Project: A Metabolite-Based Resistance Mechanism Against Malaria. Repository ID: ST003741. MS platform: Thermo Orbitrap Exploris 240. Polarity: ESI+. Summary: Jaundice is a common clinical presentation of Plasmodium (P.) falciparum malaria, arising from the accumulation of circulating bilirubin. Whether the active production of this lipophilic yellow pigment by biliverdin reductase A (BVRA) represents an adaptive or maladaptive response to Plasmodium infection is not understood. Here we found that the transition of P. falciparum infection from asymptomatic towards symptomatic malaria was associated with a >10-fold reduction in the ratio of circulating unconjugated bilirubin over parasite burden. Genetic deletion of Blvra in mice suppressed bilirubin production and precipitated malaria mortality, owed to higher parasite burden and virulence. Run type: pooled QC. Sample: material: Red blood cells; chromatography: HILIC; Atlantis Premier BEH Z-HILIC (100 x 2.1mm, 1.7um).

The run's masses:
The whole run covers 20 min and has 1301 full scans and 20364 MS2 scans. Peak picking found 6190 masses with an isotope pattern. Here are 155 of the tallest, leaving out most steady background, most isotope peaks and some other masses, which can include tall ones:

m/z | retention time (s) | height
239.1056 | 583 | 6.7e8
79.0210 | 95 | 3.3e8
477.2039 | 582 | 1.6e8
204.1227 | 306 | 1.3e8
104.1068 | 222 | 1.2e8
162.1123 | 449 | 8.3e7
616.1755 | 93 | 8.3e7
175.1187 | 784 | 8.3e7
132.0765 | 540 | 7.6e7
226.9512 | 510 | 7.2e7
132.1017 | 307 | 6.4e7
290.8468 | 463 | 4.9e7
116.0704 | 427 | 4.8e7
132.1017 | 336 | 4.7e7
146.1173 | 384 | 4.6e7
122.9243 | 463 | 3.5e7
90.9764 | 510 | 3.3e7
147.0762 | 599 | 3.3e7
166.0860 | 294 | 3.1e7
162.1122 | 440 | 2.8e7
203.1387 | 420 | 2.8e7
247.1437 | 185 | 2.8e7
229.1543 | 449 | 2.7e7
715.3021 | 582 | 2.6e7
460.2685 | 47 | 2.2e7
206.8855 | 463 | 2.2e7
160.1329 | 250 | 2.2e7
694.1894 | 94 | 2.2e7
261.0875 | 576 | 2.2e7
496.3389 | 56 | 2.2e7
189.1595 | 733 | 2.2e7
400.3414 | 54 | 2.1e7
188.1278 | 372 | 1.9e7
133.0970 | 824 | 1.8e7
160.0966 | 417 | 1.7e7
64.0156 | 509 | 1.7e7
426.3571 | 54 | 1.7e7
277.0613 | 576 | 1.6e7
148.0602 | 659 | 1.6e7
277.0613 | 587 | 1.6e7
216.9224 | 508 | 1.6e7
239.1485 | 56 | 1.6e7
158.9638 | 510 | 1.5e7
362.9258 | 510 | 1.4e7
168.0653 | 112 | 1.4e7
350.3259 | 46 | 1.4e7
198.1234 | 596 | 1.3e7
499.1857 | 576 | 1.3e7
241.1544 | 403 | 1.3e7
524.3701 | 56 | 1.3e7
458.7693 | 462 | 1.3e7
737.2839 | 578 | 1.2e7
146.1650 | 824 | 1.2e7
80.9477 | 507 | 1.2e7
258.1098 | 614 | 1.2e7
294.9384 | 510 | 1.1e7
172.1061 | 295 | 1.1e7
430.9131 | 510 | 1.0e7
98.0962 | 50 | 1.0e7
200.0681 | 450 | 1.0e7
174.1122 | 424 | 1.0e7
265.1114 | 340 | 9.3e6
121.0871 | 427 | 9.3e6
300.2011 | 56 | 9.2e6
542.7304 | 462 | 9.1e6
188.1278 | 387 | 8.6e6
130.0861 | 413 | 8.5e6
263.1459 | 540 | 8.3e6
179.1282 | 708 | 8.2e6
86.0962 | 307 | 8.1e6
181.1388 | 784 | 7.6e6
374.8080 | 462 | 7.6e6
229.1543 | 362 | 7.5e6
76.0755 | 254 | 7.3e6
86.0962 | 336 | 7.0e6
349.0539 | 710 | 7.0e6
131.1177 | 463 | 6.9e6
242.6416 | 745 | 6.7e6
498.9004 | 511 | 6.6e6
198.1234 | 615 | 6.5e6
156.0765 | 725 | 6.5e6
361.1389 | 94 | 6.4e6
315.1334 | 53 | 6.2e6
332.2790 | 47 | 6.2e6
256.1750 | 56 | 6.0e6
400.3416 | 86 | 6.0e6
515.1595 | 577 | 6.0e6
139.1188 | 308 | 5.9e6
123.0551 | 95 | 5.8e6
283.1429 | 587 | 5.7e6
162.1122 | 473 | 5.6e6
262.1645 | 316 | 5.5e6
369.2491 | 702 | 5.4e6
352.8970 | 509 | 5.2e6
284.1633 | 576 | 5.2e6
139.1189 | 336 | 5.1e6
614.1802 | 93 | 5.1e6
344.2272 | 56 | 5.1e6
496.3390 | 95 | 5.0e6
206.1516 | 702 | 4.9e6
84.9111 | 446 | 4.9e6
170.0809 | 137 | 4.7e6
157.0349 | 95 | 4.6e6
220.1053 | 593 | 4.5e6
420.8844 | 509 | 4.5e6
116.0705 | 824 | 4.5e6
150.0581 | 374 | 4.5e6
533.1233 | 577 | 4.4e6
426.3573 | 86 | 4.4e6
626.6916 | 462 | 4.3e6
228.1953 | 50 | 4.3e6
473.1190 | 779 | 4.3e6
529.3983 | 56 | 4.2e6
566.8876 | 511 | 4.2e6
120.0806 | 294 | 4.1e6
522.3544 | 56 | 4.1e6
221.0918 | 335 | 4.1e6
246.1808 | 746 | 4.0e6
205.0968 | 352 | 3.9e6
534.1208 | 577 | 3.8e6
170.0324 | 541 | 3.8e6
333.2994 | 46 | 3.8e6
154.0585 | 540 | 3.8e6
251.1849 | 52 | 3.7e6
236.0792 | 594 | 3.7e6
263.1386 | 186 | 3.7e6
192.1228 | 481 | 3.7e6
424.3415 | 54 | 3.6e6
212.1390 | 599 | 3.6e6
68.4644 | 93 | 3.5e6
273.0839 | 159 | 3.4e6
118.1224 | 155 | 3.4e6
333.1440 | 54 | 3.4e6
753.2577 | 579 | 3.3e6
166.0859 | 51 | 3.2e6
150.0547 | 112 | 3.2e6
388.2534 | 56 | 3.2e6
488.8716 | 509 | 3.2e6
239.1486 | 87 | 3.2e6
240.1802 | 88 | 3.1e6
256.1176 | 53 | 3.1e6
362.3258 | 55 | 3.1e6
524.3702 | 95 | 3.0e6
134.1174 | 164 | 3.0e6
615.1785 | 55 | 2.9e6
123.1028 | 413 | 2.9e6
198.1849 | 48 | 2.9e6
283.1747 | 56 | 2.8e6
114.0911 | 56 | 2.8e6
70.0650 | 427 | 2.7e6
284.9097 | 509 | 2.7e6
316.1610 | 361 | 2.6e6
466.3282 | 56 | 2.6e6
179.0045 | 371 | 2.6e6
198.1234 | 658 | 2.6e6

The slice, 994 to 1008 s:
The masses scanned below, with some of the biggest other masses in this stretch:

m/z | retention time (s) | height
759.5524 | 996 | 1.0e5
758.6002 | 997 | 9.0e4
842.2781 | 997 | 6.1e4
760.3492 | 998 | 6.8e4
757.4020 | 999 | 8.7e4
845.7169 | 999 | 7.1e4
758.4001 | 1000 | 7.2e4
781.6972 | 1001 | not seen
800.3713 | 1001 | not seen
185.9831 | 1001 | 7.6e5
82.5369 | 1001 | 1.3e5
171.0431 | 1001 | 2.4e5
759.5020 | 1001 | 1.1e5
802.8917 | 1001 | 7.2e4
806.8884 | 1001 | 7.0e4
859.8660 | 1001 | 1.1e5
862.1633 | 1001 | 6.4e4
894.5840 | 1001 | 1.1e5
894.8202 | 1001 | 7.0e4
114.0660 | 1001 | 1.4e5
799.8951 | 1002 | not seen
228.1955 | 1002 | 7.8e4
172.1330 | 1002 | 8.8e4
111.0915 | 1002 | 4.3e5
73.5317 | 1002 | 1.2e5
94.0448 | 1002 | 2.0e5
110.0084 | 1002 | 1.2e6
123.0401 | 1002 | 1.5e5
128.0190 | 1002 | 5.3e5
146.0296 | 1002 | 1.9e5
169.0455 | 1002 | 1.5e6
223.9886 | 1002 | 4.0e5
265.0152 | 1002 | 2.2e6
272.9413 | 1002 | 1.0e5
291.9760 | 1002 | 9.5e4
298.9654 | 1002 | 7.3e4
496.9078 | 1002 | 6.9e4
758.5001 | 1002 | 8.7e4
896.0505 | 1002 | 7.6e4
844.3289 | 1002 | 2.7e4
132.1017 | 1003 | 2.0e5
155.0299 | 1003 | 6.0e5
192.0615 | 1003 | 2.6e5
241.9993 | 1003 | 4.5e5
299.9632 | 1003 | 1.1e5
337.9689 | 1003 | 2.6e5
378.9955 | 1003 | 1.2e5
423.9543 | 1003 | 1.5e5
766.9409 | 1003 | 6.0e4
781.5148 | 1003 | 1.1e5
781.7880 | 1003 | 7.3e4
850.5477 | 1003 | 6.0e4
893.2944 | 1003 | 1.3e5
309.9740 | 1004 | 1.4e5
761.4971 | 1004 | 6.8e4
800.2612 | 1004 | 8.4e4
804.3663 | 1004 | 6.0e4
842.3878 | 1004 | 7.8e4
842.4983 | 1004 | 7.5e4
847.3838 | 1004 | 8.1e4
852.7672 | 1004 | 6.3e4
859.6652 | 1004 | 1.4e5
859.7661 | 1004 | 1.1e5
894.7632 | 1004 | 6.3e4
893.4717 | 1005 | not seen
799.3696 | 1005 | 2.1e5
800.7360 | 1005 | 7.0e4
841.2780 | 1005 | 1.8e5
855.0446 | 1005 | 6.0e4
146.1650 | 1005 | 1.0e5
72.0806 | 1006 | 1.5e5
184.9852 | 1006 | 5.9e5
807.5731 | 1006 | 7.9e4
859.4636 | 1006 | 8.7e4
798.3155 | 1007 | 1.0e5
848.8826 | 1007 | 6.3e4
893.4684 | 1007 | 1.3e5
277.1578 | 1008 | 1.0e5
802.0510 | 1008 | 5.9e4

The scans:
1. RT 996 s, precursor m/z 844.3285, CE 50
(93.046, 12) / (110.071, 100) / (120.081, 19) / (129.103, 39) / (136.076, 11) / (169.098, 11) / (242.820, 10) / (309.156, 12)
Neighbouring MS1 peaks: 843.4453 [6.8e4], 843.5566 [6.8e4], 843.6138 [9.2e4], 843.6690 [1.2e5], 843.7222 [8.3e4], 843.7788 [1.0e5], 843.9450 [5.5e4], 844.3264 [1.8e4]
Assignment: No formula scored well. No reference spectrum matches. The spectrum may be mixed.

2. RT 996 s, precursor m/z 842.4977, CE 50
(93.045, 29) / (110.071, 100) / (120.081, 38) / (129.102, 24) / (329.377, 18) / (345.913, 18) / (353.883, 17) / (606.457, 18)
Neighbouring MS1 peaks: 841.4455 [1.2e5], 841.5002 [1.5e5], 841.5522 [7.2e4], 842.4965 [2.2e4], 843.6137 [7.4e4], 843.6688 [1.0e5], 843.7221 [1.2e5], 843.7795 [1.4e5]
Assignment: No formula scored well. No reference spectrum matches. The spectrum may be mixed.

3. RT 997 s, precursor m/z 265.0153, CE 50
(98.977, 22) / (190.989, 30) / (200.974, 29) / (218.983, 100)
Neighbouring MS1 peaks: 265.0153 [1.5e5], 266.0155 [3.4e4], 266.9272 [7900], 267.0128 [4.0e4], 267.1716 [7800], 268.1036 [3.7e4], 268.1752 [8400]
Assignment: Likely inorganic or metal-containing ion.

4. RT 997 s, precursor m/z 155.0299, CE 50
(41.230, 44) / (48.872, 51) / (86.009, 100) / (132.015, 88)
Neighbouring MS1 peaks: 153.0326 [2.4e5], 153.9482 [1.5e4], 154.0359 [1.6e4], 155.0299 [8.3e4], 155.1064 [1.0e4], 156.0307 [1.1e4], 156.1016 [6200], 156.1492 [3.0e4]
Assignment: Reads as magnesium adduct ion (MgC4H7N2O3+). This scan alone may not settle the call.

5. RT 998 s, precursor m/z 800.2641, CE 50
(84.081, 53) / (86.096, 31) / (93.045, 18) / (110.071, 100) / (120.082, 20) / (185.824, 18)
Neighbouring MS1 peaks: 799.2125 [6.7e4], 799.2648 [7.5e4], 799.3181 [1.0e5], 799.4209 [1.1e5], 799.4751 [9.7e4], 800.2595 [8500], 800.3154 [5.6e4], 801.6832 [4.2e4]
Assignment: No formula scored well. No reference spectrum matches. The spectrum may be mixed.

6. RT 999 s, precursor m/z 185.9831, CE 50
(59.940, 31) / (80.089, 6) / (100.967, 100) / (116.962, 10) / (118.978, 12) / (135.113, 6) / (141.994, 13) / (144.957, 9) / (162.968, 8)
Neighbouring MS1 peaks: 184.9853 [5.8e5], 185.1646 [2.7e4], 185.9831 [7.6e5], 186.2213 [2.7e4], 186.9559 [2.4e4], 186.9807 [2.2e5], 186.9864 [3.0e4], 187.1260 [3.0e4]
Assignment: Likely inorganic or metal-containing ion.

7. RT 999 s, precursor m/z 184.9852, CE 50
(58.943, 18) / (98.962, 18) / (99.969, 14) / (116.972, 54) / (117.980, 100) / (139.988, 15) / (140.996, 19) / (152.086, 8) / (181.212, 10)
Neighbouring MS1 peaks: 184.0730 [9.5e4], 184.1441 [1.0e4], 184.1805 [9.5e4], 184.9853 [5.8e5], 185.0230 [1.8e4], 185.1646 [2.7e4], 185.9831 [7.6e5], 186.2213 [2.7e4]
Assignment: Likely inorganic or metal-containing ion.

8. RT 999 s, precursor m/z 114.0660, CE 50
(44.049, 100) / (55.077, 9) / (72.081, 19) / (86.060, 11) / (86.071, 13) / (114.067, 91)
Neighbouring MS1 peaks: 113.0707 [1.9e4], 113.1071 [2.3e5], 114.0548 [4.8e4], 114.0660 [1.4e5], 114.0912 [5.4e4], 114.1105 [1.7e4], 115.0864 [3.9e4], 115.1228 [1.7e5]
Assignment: [M+H]+ of C4H7N3O, probably Creatinine, CN1CC(=O)NC1=N. The spectrum may be mixed.
Ranked candidates for C4H7N3O [M+H]+: Creatinine, CN1CC(=O)NC1=N: 0.87; something else: 0.13
Peak assignments: 114.067: C4H8N3O+ (precursor); 86.071: C3H8N3+ (CO lost); 44.049: C2H6N+ (C2H2N2O lost)

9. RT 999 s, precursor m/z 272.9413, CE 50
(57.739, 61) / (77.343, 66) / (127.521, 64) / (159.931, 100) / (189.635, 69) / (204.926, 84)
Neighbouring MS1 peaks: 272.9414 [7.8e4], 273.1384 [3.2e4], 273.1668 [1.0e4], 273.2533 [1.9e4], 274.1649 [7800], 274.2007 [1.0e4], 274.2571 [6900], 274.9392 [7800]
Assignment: Likely inorganic or metal-containing ion. This scan alone may not settle the call.

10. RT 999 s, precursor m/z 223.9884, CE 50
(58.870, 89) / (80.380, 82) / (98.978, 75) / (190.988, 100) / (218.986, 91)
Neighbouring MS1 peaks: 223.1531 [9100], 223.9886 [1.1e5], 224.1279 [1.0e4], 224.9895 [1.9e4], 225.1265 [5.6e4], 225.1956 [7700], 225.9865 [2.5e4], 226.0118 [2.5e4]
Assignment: Likely inorganic or metal-containing ion.

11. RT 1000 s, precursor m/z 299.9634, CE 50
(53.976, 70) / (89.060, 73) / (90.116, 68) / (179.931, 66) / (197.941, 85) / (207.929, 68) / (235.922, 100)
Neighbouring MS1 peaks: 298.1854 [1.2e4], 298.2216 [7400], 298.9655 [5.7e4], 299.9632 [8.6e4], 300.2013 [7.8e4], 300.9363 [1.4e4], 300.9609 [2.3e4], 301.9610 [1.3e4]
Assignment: Likely inorganic or metal-containing ion.

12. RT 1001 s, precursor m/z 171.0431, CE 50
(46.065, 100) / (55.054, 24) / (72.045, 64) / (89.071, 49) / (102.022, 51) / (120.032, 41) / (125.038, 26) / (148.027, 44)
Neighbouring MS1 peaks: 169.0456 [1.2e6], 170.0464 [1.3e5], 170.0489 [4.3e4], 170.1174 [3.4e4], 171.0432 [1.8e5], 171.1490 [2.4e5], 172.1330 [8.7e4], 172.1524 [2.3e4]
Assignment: No formula scored well. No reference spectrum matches. The spectrum may be mixed.

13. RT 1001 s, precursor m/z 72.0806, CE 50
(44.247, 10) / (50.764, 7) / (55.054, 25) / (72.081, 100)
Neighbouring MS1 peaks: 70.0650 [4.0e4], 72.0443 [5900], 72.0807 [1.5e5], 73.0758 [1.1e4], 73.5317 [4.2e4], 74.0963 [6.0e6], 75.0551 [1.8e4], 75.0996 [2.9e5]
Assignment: Ion formula C4H10N+; adduct and structure open. This scan alone may not settle the call.
Peak assignments: 72.081: C4H10N+ (precursor); 55.054: C4H7+ (NH3 lost)

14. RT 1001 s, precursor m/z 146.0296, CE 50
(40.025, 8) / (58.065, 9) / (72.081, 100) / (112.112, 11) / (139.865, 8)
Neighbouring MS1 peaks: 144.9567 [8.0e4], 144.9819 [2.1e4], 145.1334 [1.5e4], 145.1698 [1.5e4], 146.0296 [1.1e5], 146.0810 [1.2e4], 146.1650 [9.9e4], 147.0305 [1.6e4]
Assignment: No formula scored well. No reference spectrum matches. The spectrum may be mixed.

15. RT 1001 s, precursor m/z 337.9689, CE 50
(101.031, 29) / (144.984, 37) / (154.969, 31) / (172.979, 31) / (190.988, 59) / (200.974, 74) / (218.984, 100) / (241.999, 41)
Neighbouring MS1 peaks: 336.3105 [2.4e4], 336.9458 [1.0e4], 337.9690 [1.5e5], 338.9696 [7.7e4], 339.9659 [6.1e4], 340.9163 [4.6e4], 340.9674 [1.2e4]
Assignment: Likely inorganic or metal-containing ion.

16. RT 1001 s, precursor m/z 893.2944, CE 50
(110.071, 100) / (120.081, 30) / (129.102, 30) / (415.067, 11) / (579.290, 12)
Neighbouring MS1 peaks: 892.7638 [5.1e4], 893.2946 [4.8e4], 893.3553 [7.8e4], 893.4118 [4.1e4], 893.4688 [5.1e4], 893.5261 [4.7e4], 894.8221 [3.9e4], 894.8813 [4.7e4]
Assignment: No formula scored well. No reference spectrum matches. The spectrum may be mixed.

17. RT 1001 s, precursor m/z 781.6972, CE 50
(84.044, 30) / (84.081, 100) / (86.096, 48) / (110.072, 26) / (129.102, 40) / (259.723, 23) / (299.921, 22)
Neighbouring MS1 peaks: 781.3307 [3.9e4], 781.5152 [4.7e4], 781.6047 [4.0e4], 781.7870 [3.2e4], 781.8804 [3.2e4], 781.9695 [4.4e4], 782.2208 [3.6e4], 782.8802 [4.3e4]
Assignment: No formula scored well. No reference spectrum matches.

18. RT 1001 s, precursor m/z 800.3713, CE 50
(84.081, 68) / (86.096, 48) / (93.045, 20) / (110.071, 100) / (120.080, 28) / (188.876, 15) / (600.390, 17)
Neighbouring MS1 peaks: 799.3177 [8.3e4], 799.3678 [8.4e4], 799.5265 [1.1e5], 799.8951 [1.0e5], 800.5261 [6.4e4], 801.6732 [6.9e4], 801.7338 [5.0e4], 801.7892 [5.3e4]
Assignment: No formula scored well. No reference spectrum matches.

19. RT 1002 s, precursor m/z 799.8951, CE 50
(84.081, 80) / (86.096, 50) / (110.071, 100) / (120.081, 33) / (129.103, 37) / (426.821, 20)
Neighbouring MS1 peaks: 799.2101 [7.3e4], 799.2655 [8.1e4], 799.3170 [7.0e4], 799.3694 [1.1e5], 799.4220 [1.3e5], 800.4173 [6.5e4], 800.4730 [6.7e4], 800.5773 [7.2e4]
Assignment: No formula scored well. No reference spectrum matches.

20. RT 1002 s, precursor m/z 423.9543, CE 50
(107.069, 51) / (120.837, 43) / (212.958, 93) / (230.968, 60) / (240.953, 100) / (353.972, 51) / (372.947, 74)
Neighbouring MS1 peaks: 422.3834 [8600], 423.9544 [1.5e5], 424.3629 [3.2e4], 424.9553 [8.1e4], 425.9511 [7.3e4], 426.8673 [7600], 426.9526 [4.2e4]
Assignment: Likely inorganic or metal-containing ion.

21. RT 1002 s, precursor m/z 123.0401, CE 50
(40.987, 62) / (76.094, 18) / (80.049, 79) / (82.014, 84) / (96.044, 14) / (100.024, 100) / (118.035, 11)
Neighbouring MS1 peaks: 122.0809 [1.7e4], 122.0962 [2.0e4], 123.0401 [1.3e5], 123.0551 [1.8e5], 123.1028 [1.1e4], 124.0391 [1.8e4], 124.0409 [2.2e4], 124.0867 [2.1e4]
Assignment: Reads as magnesium adduct ion (MgC4H7N2O+). The spectrum may be mixed.

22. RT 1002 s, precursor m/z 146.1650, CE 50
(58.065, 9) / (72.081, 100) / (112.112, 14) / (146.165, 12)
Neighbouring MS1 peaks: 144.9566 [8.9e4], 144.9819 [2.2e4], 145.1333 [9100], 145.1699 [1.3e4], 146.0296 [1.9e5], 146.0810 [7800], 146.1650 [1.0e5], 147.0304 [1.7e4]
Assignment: [M+H]+ of C7H19N3; probably spermidine, NCCCCNCCCN or a near isomer. Class: Organonitrogen compounds. The spectrum may be mixed.
Ranked candidates for C7H19N3 [M+H]+: spermidine, NCCCCNCCCN: 0.45; something else: 0.55
Peak assignments: 146.165: C7H20N3+ (precursor); 72.081: C4H10N+ (C3H10N2 lost); 58.065: C3H8N+ (C4H12N2 lost)

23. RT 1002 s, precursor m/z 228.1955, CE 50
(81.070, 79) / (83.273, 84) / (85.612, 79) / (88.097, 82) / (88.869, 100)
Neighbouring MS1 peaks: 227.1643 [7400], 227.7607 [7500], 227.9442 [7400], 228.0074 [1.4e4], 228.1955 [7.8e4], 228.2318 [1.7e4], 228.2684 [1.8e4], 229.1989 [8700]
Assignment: Ion formula C13H26NO2+; adduct and structure open. Much of the strong signal is not assigned to this ion.

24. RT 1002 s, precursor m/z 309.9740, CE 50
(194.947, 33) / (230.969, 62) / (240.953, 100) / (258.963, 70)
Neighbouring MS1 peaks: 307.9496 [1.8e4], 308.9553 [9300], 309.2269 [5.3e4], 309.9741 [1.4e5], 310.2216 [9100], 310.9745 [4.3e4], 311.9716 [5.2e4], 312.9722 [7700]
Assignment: Likely inorganic or metal-containing ion.

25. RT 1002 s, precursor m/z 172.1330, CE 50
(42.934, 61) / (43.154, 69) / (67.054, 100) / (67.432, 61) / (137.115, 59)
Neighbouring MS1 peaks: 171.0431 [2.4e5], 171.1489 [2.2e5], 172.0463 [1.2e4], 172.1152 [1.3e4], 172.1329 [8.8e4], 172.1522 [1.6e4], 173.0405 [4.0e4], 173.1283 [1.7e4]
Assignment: Ion formula C9H18NO2+; adduct and structure open. Much of the strong signal is not assigned to this ion.

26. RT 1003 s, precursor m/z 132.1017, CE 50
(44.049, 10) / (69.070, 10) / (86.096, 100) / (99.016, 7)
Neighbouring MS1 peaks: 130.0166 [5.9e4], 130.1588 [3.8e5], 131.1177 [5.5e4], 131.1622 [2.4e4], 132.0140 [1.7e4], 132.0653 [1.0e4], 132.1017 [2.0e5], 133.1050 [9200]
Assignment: [M+H]+ of C6H13NO2; probably Leucine, CC(C)CC(N)C(=O)O or a near isomer.
Peak assignments: 86.096: C5H12N+ (CH2O2 lost); 69.070: C5H9+ (CH5NO2 lost); 44.049: C2H6N+ (C4H8O2 lost)

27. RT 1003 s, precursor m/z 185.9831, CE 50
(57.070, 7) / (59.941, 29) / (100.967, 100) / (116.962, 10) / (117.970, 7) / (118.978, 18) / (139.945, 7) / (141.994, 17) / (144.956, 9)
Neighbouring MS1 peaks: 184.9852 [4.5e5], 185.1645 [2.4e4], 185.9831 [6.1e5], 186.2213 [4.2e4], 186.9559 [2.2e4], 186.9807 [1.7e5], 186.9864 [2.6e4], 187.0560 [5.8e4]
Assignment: Likely inorganic or metal-containing ion.

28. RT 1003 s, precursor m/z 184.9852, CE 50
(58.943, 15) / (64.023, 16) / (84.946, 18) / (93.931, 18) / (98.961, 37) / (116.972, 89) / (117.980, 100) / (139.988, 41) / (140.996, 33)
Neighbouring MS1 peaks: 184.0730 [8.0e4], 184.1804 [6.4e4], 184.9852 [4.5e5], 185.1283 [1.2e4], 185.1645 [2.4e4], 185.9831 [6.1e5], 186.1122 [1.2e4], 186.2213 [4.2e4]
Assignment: Likely inorganic or metal-containing ion.

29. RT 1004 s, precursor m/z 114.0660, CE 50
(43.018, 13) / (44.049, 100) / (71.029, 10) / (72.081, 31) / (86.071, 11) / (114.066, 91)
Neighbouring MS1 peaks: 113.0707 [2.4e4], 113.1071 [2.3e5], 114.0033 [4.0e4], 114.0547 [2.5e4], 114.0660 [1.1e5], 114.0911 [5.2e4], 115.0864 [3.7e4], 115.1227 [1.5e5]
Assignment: [M+H]+ of C4H7N3O, probably Creatinine, CN1CC(=O)NC1=N. Class: Carboxylic acids and derivatives. The spectrum may be mixed.
Ranked candidates for C4H7N3O [M+H]+: Creatinine, CN1CC(=O)NC1=N: 0.86; something else: 0.14
Peak assignments: 114.066: C4H8N3O+ (precursor); 86.071: C3H8N3+ (CO lost); 44.049: C2H6N+ (C2H2N2O lost); 43.018: C2H3O+ (C2H5N3 lost)

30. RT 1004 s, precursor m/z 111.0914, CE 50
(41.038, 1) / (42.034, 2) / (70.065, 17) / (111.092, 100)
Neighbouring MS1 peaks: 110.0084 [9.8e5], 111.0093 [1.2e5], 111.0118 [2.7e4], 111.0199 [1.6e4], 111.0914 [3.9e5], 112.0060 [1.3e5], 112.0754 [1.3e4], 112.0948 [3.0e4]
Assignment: Ion formula C6H11N2+; adduct and structure open.
Peak assignments: 111.092: C6H11N2+ (precursor); 70.065: C4H8N+ (C2H3N lost); 42.034: C2H4N+ (C4H7N lost); 41.038: C3H5+ (C3H6N2 lost)

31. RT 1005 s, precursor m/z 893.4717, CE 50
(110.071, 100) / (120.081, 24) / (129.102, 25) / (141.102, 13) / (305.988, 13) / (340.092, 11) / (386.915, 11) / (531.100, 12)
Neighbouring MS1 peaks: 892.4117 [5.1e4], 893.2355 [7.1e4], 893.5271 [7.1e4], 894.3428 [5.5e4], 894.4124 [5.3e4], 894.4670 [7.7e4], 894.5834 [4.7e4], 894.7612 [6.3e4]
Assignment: No formula scored well. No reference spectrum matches.

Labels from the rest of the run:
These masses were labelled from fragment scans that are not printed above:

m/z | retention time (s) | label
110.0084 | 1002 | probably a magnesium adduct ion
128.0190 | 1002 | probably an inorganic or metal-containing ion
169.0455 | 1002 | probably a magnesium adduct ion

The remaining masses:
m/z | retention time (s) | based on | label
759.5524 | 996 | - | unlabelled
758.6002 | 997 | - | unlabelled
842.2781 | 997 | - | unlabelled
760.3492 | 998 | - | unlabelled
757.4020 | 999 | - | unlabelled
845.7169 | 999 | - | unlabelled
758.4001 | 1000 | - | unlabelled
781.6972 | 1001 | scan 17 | unlabelled
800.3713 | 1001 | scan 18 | unlabelled
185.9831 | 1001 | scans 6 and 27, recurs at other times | probably an inorganic or metal-containing ion (perhaps background, or a peak's tail)
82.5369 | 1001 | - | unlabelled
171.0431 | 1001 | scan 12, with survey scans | probably an isotope peak of 169.0455
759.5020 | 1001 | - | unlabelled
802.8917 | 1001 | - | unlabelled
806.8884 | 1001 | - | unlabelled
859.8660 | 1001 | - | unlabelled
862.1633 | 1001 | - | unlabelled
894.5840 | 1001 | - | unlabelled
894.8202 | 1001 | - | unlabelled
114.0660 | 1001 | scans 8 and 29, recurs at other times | likely Creatinine, C4H7N3O [M+H]+ (the spectrum may be mixed) (perhaps background, or a peak's tail)
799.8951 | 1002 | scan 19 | unlabelled
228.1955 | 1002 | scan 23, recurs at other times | probably C13H26NO2+ (the spectrum may be mixed) (perhaps background, or a peak's tail)
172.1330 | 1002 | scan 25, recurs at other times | probably C9H18NO2+ (the spectrum may be mixed) (perhaps background, or a peak's tail)
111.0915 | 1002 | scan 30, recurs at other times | C6H11N2+ (perhaps background, or a peak's tail)
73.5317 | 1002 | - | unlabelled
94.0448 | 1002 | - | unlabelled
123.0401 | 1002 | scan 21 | probably a magnesium adduct ion
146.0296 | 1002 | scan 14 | unlabelled
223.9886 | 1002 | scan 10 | probably an inorganic or metal-containing ion
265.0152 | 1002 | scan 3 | probably an inorganic or metal-containing ion
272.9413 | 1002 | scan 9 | probably an inorganic or metal-containing ion
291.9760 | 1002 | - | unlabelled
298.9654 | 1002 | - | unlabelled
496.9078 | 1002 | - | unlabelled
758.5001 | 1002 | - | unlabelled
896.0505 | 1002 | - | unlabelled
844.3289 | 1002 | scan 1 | unlabelled
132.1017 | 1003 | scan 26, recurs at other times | likely Leucine or an isomer, C6H13NO2 [M+H]+ (perhaps background, or a peak's tail)
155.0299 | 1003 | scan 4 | probably a magnesium adduct ion
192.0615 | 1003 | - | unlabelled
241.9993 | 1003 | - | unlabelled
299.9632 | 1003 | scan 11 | probably an inorganic or metal-containing ion
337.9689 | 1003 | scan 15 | probably an inorganic or metal-containing ion
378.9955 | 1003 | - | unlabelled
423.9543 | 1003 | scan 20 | probably an inorganic or metal-containing ion
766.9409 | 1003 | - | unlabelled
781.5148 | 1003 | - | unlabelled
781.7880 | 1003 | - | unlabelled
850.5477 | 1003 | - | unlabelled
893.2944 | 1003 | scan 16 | unlabelled
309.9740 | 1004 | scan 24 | probably an inorganic or metal-containing ion
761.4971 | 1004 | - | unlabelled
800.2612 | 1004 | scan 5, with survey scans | probably an isotope peak of 798.2618
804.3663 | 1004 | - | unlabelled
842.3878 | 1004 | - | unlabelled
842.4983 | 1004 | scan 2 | unlabelled
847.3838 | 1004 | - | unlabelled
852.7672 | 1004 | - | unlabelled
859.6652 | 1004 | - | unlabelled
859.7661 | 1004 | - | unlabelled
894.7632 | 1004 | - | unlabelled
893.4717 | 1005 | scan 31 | unlabelled
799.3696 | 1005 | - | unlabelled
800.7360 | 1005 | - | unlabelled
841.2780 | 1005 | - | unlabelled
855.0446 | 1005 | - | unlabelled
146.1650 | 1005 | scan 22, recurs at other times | likely spermidine or an isomer, C7H19N3 [M+H]+ (the spectrum may be mixed) (perhaps background, or a peak's tail)
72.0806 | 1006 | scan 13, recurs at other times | probably C4H10N+ (perhaps background, or a peak's tail)
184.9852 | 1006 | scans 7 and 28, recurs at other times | probably an inorganic or metal-containing ion (perhaps background, or a peak's tail)
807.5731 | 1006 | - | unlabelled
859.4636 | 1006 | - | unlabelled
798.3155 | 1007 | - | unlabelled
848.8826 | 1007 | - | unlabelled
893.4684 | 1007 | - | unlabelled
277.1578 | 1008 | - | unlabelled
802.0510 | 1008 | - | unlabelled